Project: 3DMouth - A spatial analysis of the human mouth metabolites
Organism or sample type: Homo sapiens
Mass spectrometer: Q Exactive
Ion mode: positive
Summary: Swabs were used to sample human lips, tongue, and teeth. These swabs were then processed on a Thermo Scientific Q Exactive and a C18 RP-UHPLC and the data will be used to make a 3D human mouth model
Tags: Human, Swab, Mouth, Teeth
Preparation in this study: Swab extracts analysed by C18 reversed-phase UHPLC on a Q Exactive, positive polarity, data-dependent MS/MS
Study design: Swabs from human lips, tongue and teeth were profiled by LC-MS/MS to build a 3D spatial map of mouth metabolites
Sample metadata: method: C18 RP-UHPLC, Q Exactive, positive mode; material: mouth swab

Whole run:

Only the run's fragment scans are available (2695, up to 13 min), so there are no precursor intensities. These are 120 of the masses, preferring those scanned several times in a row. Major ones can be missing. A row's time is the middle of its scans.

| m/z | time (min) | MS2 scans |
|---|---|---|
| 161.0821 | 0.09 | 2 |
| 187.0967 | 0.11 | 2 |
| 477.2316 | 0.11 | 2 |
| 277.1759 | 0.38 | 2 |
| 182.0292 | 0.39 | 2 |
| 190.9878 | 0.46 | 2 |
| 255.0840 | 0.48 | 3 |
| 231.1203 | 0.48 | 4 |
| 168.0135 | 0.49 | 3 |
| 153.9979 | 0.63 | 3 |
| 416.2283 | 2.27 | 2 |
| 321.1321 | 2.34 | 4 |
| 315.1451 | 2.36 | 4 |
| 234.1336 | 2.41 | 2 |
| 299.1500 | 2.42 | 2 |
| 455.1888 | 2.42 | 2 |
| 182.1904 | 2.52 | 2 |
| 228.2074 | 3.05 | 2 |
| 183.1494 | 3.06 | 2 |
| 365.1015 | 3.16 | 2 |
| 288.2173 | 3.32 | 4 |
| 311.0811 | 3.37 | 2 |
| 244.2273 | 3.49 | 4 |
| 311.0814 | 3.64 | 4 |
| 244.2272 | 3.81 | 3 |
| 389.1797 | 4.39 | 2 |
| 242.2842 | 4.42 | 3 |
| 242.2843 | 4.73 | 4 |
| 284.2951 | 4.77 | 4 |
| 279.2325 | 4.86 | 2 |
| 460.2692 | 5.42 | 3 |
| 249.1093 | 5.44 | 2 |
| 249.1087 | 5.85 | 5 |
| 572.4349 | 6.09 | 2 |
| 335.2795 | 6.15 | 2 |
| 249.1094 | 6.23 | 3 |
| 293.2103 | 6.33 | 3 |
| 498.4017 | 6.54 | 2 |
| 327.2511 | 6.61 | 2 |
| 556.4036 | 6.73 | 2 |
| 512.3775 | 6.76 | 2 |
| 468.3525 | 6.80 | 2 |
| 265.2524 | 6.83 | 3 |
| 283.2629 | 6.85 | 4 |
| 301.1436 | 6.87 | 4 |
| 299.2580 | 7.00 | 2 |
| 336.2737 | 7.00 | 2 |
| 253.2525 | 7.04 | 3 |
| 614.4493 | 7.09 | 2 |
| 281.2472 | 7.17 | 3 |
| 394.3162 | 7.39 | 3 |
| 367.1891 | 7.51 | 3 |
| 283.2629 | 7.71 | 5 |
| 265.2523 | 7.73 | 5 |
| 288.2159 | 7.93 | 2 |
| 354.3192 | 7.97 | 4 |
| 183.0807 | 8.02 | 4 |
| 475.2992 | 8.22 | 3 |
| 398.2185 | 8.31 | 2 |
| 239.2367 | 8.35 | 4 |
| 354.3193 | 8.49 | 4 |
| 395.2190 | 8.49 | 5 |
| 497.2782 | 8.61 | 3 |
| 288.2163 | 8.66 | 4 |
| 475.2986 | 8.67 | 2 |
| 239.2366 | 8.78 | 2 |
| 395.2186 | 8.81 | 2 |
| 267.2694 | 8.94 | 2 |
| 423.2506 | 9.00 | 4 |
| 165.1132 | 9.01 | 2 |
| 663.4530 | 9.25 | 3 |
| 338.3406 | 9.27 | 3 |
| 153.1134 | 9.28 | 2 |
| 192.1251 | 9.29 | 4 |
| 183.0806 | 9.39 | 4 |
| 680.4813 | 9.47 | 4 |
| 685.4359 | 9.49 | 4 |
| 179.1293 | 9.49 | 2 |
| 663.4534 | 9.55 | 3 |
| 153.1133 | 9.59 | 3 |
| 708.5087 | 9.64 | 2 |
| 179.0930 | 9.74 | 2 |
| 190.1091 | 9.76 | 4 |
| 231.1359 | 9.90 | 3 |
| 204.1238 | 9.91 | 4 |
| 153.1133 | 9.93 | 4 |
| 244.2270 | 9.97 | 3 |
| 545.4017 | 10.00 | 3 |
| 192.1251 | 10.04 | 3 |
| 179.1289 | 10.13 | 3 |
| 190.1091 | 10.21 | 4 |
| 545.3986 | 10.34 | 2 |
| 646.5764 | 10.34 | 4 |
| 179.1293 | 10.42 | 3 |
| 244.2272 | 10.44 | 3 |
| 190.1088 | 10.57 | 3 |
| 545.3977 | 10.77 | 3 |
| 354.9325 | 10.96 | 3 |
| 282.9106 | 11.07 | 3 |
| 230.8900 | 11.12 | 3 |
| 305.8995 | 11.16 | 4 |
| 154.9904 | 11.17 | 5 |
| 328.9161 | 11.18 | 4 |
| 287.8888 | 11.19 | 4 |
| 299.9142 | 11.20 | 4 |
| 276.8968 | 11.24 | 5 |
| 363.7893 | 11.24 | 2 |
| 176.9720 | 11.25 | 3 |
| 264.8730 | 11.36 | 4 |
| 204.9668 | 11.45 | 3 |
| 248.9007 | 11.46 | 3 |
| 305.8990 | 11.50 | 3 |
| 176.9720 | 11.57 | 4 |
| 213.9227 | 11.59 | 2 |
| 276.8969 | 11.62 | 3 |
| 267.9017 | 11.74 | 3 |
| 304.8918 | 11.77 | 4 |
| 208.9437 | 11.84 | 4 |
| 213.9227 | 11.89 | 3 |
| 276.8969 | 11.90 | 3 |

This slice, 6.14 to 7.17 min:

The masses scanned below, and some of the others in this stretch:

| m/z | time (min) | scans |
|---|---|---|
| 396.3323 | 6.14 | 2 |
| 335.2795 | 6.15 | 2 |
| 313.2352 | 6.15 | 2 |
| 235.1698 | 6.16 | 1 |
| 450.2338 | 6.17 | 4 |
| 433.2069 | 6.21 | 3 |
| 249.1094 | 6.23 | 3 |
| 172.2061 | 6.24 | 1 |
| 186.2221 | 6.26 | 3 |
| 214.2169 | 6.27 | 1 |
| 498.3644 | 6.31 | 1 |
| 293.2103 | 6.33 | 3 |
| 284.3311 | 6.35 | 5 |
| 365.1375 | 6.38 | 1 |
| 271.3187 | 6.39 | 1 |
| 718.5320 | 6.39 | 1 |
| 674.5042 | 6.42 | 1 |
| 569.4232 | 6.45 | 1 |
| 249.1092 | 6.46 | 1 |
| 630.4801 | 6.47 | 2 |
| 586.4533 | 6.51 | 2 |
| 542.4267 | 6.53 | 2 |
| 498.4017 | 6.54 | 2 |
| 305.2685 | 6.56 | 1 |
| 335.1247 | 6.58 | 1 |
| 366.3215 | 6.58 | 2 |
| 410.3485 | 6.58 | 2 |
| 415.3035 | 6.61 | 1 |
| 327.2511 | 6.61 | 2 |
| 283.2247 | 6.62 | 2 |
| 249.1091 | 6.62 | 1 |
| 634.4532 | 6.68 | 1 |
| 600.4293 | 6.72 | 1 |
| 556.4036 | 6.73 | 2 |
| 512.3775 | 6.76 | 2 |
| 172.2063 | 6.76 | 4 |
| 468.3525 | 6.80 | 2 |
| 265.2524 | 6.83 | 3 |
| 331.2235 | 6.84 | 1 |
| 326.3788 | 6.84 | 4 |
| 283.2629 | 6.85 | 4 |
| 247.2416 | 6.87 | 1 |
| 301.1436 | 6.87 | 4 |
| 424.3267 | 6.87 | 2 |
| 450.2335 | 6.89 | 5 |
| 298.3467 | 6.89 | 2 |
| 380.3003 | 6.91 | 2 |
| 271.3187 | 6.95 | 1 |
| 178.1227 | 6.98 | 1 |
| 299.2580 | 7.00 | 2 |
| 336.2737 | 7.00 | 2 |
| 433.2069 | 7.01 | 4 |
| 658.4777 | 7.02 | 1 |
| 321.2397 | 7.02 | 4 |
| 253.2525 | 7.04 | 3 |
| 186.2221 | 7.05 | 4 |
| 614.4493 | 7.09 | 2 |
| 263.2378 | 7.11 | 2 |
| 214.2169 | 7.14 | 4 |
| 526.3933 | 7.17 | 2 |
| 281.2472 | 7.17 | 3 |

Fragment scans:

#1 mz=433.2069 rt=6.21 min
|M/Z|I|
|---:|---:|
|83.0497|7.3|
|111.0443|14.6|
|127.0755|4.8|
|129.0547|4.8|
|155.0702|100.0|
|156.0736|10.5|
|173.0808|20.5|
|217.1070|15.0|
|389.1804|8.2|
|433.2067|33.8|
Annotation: [M+H]+ of C20H32O10; best candidate, uncertain: 1,4,7,14,17,20-hexaoxacyclohexacosane-8,13,21,26-tetrone, O=C1CCCCC(=O)OCCOCCOC(=O)CCCCC(=O)OCCOCCO1. Estimated probability 0.67. Class: Carboxylic acids and derivatives.
Candidates for C20H32O10 [M+H]+, with the chance of each: 1,4,7,14,17,20-hexaoxacyclohexacosane-8,13,21,26-tetrone, O=C1CCCCC(=O)OCCOCCOC(=O)CCCCC(=O)OCCOCCO1: 0.67; other: 0.33
Peaks: m/z 433.2067 C20H33O10+ (precursor); m/z 389.1804 C18H29O9+ (C2H4O lost); m/z 217.1070 C10H17O5+; m/z 173.0808 C8H13O4+; m/z 155.0702 C8H11O3+; m/z 129.0547 C6H9O3+; m/z 127.0755 C7H11O2+; m/z 111.0443 C6H7O2+; m/z 83.0497 C5H7O+

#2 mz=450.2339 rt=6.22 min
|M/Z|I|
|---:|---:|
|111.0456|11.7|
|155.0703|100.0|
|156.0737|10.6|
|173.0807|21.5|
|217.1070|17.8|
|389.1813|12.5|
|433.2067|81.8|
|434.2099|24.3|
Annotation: Likely 1,4,7,14,17,20-hexaoxacyclohexacosane-8,13,21,26-tetrone, O=C1CCCCC(=O)OCCOCCOC(=O)CCCCC(=O)OCCOCCO1 (C20H32O10, [M+NH4]+). Estimated probability 0.74.
Candidates for C20H32O10 [M+NH4]+, with the chance of each: 1,4,7,14,17,20-hexaoxacyclohexacosane-8,13,21,26-tetrone, O=C1CCCCC(=O)OCCOCCOC(=O)CCCCC(=O)OCCOCCO1: 0.74; other: 0.26
Peaks: m/z 433.2067 C20H33O10+ (NH3 lost); m/z 389.1813 C18H29O9+ (C2H7NO lost); m/z 217.1070 C10H17O5+; m/z 173.0807 C8H13O4+; m/z 155.0703 C8H11O3+; m/z 111.0456 C6H7O2+

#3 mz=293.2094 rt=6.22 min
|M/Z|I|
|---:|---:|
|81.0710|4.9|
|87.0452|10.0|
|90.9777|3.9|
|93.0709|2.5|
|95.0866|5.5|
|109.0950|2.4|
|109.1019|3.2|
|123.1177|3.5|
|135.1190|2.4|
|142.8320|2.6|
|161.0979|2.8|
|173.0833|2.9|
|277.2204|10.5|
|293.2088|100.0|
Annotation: Ion formula probably C16H30NaO3+. This ion alone may not settle the call.

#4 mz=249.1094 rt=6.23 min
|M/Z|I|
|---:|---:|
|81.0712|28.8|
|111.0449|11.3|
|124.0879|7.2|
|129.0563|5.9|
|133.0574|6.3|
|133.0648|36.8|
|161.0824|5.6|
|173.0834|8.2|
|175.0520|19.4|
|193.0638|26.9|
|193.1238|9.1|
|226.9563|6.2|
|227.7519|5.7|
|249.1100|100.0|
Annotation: Ion formula probably C12H18NaO4+. This scan alone may not settle the call. Estimated probability 0.67.
Peaks: m/z 249.1100 C12H18NaO4+ (precursor); m/z 161.0824 C7H13O4+ (C5H5Na lost); m/z 133.0648 C9H9O+; m/z 129.0563 C6H9O3+; m/z 111.0449 C6H7O2+; m/z 81.0712 C6H9+

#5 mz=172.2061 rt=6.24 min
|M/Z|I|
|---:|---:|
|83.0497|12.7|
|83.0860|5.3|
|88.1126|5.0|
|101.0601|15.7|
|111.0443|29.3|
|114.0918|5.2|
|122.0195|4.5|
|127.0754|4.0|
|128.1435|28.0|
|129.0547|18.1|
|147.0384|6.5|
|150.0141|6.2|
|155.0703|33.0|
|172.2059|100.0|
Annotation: Ion formula probably C11H26N+. The call may need more than this one scan.

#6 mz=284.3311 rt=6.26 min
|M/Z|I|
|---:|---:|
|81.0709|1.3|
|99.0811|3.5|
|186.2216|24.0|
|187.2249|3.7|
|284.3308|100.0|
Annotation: Ion formula probably C19H42N+. Estimated probability 0.77.
Peaks: m/z 284.3308 C19H42N+ (precursor); m/z 186.2216 C12H28N+ (C7H14 lost)

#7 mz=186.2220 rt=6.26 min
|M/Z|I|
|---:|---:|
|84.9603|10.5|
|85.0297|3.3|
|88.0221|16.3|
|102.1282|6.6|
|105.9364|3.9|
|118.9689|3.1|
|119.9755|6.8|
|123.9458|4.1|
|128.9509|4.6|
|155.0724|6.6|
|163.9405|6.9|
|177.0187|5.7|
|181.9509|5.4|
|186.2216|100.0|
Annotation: The ion is C12H28N+. May be an in-source fragment.

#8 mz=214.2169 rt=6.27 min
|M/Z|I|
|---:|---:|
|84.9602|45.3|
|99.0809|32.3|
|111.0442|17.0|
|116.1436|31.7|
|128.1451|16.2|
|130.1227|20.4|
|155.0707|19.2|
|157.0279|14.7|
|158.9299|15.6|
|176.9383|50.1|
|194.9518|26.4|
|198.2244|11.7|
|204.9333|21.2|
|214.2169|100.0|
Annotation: Likely formula C13H27NO ([M+H]+, ion C13H28NO+).

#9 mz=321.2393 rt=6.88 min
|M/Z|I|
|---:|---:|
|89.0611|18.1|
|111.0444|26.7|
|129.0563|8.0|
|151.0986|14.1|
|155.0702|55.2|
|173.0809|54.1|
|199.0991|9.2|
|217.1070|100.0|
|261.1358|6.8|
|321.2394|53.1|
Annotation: Ion formula probably C18H34NaO3+. This scan alone may not settle the call.

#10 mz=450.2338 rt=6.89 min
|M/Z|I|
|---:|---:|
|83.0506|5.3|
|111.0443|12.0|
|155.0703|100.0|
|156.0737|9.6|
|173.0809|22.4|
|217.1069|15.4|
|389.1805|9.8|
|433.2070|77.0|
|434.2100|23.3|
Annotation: Likely 1,4,7,14,17,20-hexaoxacyclohexacosane-8,13,21,26-tetrone, O=C1CCCCC(=O)OCCOCCOC(=O)CCCCC(=O)OCCOCCO1 (C20H32O10, [M+NH4]+). Estimated probability 0.74. Class: Carboxylic acids and derivatives.
Candidates for C20H32O10 [M+NH4]+, with the chance of each: 1,4,7,14,17,20-hexaoxacyclohexacosane-8,13,21,26-tetrone, O=C1CCCCC(=O)OCCOCCOC(=O)CCCCC(=O)OCCOCCO1: 0.74; other: 0.26
Peaks: m/z 433.2070 C20H33O10+ (NH3 lost); m/z 389.1805 C18H29O9+ (C2H7NO lost); m/z 217.1069 C10H17O5+; m/z 173.0809 C8H13O4+; m/z 155.0703 C8H11O3+; m/z 111.0443 C6H7O2+; m/z 83.0506 C5H7O+

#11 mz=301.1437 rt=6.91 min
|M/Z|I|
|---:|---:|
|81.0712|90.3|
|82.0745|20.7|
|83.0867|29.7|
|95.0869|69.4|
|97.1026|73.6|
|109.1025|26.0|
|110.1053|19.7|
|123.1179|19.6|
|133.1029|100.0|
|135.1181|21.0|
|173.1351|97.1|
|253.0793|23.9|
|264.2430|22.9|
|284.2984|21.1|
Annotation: Likely formula C16H22O4 ([M+Na]+, ion C16H22NaO4+). This scan alone may not settle the call. Estimated probability 0.71.
Peaks: m/z 135.1181 C10H15+; m/z 133.1029 C10H13+; m/z 123.1179 C9H15+; m/z 109.1025 C8H13+; m/z 97.1026 C7H13+; m/z 95.0869 C7H11+; m/z 83.0867 C6H11+; m/z 81.0712 C6H9+

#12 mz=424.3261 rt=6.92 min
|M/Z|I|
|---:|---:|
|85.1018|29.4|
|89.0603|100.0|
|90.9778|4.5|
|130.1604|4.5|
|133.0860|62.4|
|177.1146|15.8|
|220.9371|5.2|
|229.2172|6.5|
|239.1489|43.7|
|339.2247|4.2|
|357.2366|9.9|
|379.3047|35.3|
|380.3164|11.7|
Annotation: Ion formula probably C21H46NO7+. Estimated probability 0.58.
Candidates for C21H42O7 [M+NH4]+, with the chance of each: CCCCCCCCCCOCCOCCOCCOCCOCCOC=O (in silico): 0.13; other: 0.87
Peaks: m/z 379.3047 C20H43O6+ (CH3NO lost); m/z 239.1489 C10H23O6+; m/z 229.2172 C14H29O2+; m/z 177.1146 C8H17O4+; m/z 133.0860 C6H13O3+; m/z 89.0603 C4H9O2+; m/z 85.1018 C6H13+

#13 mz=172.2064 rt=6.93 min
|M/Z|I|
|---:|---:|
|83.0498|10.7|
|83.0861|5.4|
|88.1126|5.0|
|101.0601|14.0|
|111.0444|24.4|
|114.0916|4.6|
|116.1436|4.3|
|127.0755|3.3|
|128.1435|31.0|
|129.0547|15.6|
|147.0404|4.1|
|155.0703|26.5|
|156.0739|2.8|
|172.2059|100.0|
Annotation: Ion formula probably C11H26N+. The call may need more than this one scan.

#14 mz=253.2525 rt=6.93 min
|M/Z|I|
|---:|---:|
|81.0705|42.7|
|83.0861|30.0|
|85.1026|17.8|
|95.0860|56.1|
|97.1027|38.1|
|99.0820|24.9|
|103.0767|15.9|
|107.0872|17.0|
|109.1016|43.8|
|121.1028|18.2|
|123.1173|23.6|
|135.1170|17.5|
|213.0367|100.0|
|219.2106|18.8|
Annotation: The ion is C17H33O+. This scan alone may not settle the call. Estimated probability 0.94.
Peaks: m/z 219.2106 C16H27+; m/z 135.1170 C10H15+; m/z 123.1173 C9H15+; m/z 121.1028 C9H13+; m/z 109.1016 C8H13+; m/z 107.0872 C8H11+; m/z 99.0820 C6H11O+; m/z 97.1027 C7H13+; m/z 95.0860 C7H11+; m/z 85.1026 C6H13+; m/z 83.0861 C6H11+; m/z 81.0705 C6H9+

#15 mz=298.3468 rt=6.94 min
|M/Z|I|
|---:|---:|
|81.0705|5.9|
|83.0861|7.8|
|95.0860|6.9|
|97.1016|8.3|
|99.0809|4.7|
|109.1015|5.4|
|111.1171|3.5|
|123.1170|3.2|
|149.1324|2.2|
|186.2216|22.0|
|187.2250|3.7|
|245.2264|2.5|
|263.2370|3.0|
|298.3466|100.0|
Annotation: The ion is C20H44N+. Estimated probability 0.94. Class: Organonitrogen compounds. This scan alone may not settle the call.
Peaks: m/z 298.3466 C20H44N+ (precursor); m/z 186.2216 C12H28N+; m/z 111.1171 C8H15+; m/z 97.1016 C7H13+; m/z 83.0861 C6H11+

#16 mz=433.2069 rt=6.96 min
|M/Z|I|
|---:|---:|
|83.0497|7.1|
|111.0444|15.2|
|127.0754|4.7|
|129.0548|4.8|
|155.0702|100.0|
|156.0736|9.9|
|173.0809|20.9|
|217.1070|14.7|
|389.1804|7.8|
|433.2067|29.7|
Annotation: [M+H]+ of C20H32O10; best candidate, uncertain: 1,4,7,14,17,20-hexaoxacyclohexacosane-8,13,21,26-tetrone, O=C1CCCCC(=O)OCCOCCOC(=O)CCCCC(=O)OCCOCCO1. Estimated probability 0.67.
Candidates for C20H32O10 [M+H]+, with the chance of each: 1,4,7,14,17,20-hexaoxacyclohexacosane-8,13,21,26-tetrone, O=C1CCCCC(=O)OCCOCCOC(=O)CCCCC(=O)OCCOCCO1: 0.67; other: 0.33
Peaks: m/z 433.2067 C20H33O10+ (precursor); m/z 389.1804 C18H29O9+ (C2H4O lost); m/z 217.1070 C10H17O5+; m/z 173.0809 C8H13O4+; m/z 155.0702 C8H11O3+; m/z 129.0548 C6H9O3+; m/z 127.0754 C7H11O2+; m/z 111.0444 C6H7O2+; m/z 83.0497 C5H7O+

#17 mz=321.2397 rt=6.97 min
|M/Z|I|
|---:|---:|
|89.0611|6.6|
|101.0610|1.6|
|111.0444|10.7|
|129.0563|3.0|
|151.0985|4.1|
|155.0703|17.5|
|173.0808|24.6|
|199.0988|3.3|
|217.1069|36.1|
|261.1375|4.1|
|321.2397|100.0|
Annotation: Ion formula probably C18H34NaO3+. This scan alone may not settle the call.

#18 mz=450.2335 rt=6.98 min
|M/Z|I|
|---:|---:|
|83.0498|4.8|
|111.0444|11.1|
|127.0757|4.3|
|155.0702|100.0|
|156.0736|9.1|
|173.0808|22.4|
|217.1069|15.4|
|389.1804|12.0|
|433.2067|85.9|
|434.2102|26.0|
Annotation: Likely 1,4,7,14,17,20-hexaoxacyclohexacosane-8,13,21,26-tetrone, O=C1CCCCC(=O)OCCOCCOC(=O)CCCCC(=O)OCCOCCO1 (C20H32O10, [M+NH4]+). Estimated probability 0.74. Class: Carboxylic acids and derivatives.
Candidates for C20H32O10 [M+NH4]+, with the chance of each: 1,4,7,14,17,20-hexaoxacyclohexacosane-8,13,21,26-tetrone, O=C1CCCCC(=O)OCCOCCOC(=O)CCCCC(=O)OCCOCCO1: 0.74; other: 0.26
Peaks: m/z 433.2067 C20H33O10+ (NH3 lost); m/z 389.1804 C18H29O9+ (C2H7NO lost); m/z 217.1069 C10H17O5+; m/z 173.0808 C8H13O4+; m/z 155.0702 C8H11O3+; m/z 127.0757 C7H11O2+; m/z 111.0444 C6H7O2+; m/z 83.0498 C5H7O+

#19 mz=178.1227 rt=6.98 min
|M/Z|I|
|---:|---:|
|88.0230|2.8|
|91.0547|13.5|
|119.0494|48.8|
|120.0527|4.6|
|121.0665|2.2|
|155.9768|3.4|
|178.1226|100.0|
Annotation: The ion is C11H16NO+. This scan alone may not settle the call. Estimated probability 0.96.
Peaks: m/z 178.1226 C11H16NO+ (precursor); m/z 121.0665 C8H9O+ (C3H7N lost); m/z 119.0494 C8H7O+ (C3H9N lost); m/z 91.0547 C7H7+ (C4H9NO lost)

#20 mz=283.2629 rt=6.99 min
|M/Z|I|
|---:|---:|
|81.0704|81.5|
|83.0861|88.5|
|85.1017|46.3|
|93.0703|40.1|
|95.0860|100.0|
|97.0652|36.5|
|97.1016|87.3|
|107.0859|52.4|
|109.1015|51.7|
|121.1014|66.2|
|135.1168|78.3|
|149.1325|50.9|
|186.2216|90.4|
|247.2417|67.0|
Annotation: Ion formula probably C18H35O2+. This scan alone may not settle the call. Estimated probability 0.90.
Peaks: m/z 247.2417 C18H31+ (2 H2O lost); m/z 149.1325 C11H17+; m/z 135.1168 C10H15+; m/z 121.1014 C9H13+; m/z 109.1015 C8H13+; m/z 107.0859 C8H11+; m/z 97.1016 C7H13+; m/z 97.0652 C6H9O+; m/z 95.0860 C7H11+; m/z 93.0703 C7H9+; m/z 85.1017 C6H13+; m/z 83.0861 C6H11+; m/z 81.0704 C6H9+

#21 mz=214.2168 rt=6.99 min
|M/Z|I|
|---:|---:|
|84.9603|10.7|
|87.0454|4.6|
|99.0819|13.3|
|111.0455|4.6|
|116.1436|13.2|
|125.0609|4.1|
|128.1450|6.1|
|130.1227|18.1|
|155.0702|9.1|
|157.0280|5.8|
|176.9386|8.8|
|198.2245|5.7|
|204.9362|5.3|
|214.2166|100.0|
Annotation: Ion formula probably C13H28NO+. This scan alone may not settle the call.

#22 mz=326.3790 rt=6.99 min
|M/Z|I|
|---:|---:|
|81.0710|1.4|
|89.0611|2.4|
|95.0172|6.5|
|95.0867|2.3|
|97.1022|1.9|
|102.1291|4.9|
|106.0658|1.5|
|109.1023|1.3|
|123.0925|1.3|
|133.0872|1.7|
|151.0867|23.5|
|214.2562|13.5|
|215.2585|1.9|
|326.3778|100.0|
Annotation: The ion is C22H48N+. This scan alone may not settle the call.

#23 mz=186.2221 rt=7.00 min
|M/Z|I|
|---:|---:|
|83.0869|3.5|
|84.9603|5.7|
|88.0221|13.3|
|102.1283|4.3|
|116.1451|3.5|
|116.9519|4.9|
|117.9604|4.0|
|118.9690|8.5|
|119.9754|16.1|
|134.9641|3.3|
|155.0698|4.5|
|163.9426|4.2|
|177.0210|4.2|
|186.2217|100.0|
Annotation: Ion formula probably C12H28N+. This scan alone may not settle the call.

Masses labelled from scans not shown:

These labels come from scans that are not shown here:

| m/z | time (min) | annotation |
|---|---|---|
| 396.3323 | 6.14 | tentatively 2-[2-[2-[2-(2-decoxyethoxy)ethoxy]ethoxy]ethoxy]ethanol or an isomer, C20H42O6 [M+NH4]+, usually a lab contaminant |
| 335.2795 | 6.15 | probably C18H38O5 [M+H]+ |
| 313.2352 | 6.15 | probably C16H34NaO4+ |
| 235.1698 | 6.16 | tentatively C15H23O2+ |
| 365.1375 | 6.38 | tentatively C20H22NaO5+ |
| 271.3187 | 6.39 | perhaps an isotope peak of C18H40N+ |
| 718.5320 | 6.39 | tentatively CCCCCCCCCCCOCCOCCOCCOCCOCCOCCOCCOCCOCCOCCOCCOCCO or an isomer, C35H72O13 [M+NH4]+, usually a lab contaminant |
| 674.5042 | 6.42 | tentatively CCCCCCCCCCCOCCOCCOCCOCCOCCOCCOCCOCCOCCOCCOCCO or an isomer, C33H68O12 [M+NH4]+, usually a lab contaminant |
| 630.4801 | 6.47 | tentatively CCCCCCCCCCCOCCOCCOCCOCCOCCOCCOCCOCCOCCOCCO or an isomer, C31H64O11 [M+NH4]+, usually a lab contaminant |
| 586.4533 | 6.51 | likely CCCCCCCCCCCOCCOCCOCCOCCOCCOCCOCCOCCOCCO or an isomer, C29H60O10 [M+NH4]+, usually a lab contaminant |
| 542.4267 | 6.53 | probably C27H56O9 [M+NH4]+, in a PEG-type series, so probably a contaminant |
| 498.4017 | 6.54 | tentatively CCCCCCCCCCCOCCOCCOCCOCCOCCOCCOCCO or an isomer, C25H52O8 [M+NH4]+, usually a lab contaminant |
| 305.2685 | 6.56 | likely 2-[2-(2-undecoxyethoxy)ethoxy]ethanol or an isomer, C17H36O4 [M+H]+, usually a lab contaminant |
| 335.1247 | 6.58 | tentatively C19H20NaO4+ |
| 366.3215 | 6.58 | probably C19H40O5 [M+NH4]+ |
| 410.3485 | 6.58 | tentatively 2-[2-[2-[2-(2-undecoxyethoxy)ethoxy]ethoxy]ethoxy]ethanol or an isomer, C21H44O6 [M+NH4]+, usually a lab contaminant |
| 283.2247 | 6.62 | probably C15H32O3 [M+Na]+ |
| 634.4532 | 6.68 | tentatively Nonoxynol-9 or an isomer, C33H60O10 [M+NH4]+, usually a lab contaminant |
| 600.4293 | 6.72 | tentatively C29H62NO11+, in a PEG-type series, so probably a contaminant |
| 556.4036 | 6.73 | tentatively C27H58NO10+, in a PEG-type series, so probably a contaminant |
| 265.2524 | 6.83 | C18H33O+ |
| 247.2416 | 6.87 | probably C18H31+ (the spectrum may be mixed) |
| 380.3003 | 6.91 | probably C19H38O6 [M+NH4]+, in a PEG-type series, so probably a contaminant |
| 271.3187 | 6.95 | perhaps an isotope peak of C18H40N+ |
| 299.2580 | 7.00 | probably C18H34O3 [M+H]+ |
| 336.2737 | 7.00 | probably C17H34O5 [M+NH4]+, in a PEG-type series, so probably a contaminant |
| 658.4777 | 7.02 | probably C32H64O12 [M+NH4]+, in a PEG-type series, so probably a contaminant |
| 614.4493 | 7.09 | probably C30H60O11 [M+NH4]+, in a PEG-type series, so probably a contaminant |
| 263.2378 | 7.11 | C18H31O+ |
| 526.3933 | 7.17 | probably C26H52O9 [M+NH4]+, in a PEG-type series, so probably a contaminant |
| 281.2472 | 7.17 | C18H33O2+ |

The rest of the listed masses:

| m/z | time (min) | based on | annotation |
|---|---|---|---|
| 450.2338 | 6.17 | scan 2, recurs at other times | likely 1,4,7,14,17,20-hexaoxacyclohexacosane-8,13,21,26-tetrone, C20H32O10 [M+NH4]+, usually a lab contaminant (perhaps background, or a peak's tail) |
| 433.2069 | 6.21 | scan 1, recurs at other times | tentatively 1,4,7,14,17,20-hexaoxacyclohexacosane-8,13,21,26-tetrone, C20H32O10 [M+H]+, usually a lab contaminant (perhaps background, or a peak's tail) |
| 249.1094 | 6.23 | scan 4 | tentatively C12H18NaO4+ |
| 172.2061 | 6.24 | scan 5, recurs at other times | tentatively C11H26N+ (perhaps background, or a peak's tail) |
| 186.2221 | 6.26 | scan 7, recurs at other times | probably C12H28N+ (perhaps background, or a peak's tail) |
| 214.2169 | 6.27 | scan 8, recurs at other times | probably C13H27NO [M+H]+ (perhaps background, or a peak's tail) |
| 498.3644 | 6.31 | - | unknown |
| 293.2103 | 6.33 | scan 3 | tentatively C16H30NaO3+ |
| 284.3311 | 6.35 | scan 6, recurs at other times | tentatively C19H42N+ (perhaps background, or a peak's tail) |
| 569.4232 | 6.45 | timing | probably [M+H]+ of the molecule that gives 586.4533 (likely CCCCCCCCCCCOCCOCCOCCOCCOCCOCCOCCOCCOCCO or an isomer), usually a lab contaminant |
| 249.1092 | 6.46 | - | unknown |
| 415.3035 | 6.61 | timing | probably [M+Na]+ of the molecule that gives 410.3485 (C21H44O6), usually a lab contaminant |
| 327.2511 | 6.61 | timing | probably [M+Na]+ of the molecule that gives 305.2685 (likely 2-[2-(2-undecoxyethoxy)ethoxy]ethanol or an isomer), usually a lab contaminant |
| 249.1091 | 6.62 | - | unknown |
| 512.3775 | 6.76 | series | probably an ethoxylated polymer, in a series with steps of C2H4O |
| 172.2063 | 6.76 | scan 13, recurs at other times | tentatively C11H26N+ (perhaps background, or a peak's tail) |
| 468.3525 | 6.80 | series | probably an ethoxylated polymer, in a series with steps of C2H4O |
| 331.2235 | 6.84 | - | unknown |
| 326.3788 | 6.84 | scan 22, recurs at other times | probably C22H48N+ (perhaps background, or a peak's tail) |
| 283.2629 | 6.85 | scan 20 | tentatively C18H35O2+ |
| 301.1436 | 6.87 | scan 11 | probably C16H22O4 [M+Na]+ |
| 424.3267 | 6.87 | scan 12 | tentatively C21H46NO7+, in a PEG-type series, so probably a contaminant |
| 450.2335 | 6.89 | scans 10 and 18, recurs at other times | likely 1,4,7,14,17,20-hexaoxacyclohexacosane-8,13,21,26-tetrone, C20H32O10 [M+NH4]+, usually a lab contaminant (perhaps background, or a peak's tail) |
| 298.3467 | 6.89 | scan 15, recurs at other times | probably C20H44N+ (perhaps background, or a peak's tail) |
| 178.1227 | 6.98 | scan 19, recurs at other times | probably C11H16NO+ (perhaps background, or a peak's tail) |
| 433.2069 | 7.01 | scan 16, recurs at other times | tentatively 1,4,7,14,17,20-hexaoxacyclohexacosane-8,13,21,26-tetrone, C20H32O10 [M+H]+, usually a lab contaminant (perhaps background, or a peak's tail) |
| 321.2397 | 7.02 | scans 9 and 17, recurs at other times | tentatively C18H34NaO3+ (perhaps background, or a peak's tail) |
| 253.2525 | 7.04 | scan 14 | probably C17H33O+ |
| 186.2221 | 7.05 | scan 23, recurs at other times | tentatively C12H28N+ (perhaps background, or a peak's tail) |
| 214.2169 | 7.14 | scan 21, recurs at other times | tentatively C13H28NO+ (perhaps background, or a peak's tail) |

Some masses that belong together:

- At 6.51 min, 2 masses probably come from one molecule, likely CCCCCCCCCCCOCCOCCOCCOCCOCCOCCOCCOCCOCCO or an isomer (C29H60O10), usually a lab contaminant: 586.4533 [M+NH4]+ and 569.4232 [M+H]+.
- At 6.56 min, 2 masses probably come from one molecule, likely 2-[2-(2-undecoxyethoxy)ethoxy]ethanol or an isomer (C17H36O4), usually a lab contaminant: 305.2685 [M+H]+ and 327.2511 [M+Na]+.
- At 6.58 min, 2 masses probably come from one molecule, tentatively 2-[2-[2-[2-(2-undecoxyethoxy)ethoxy]ethoxy]ethoxy]ethanol or an isomer (C21H44O6), usually a lab contaminant: 410.3485 [M+NH4]+ and 415.3035 [M+Na]+.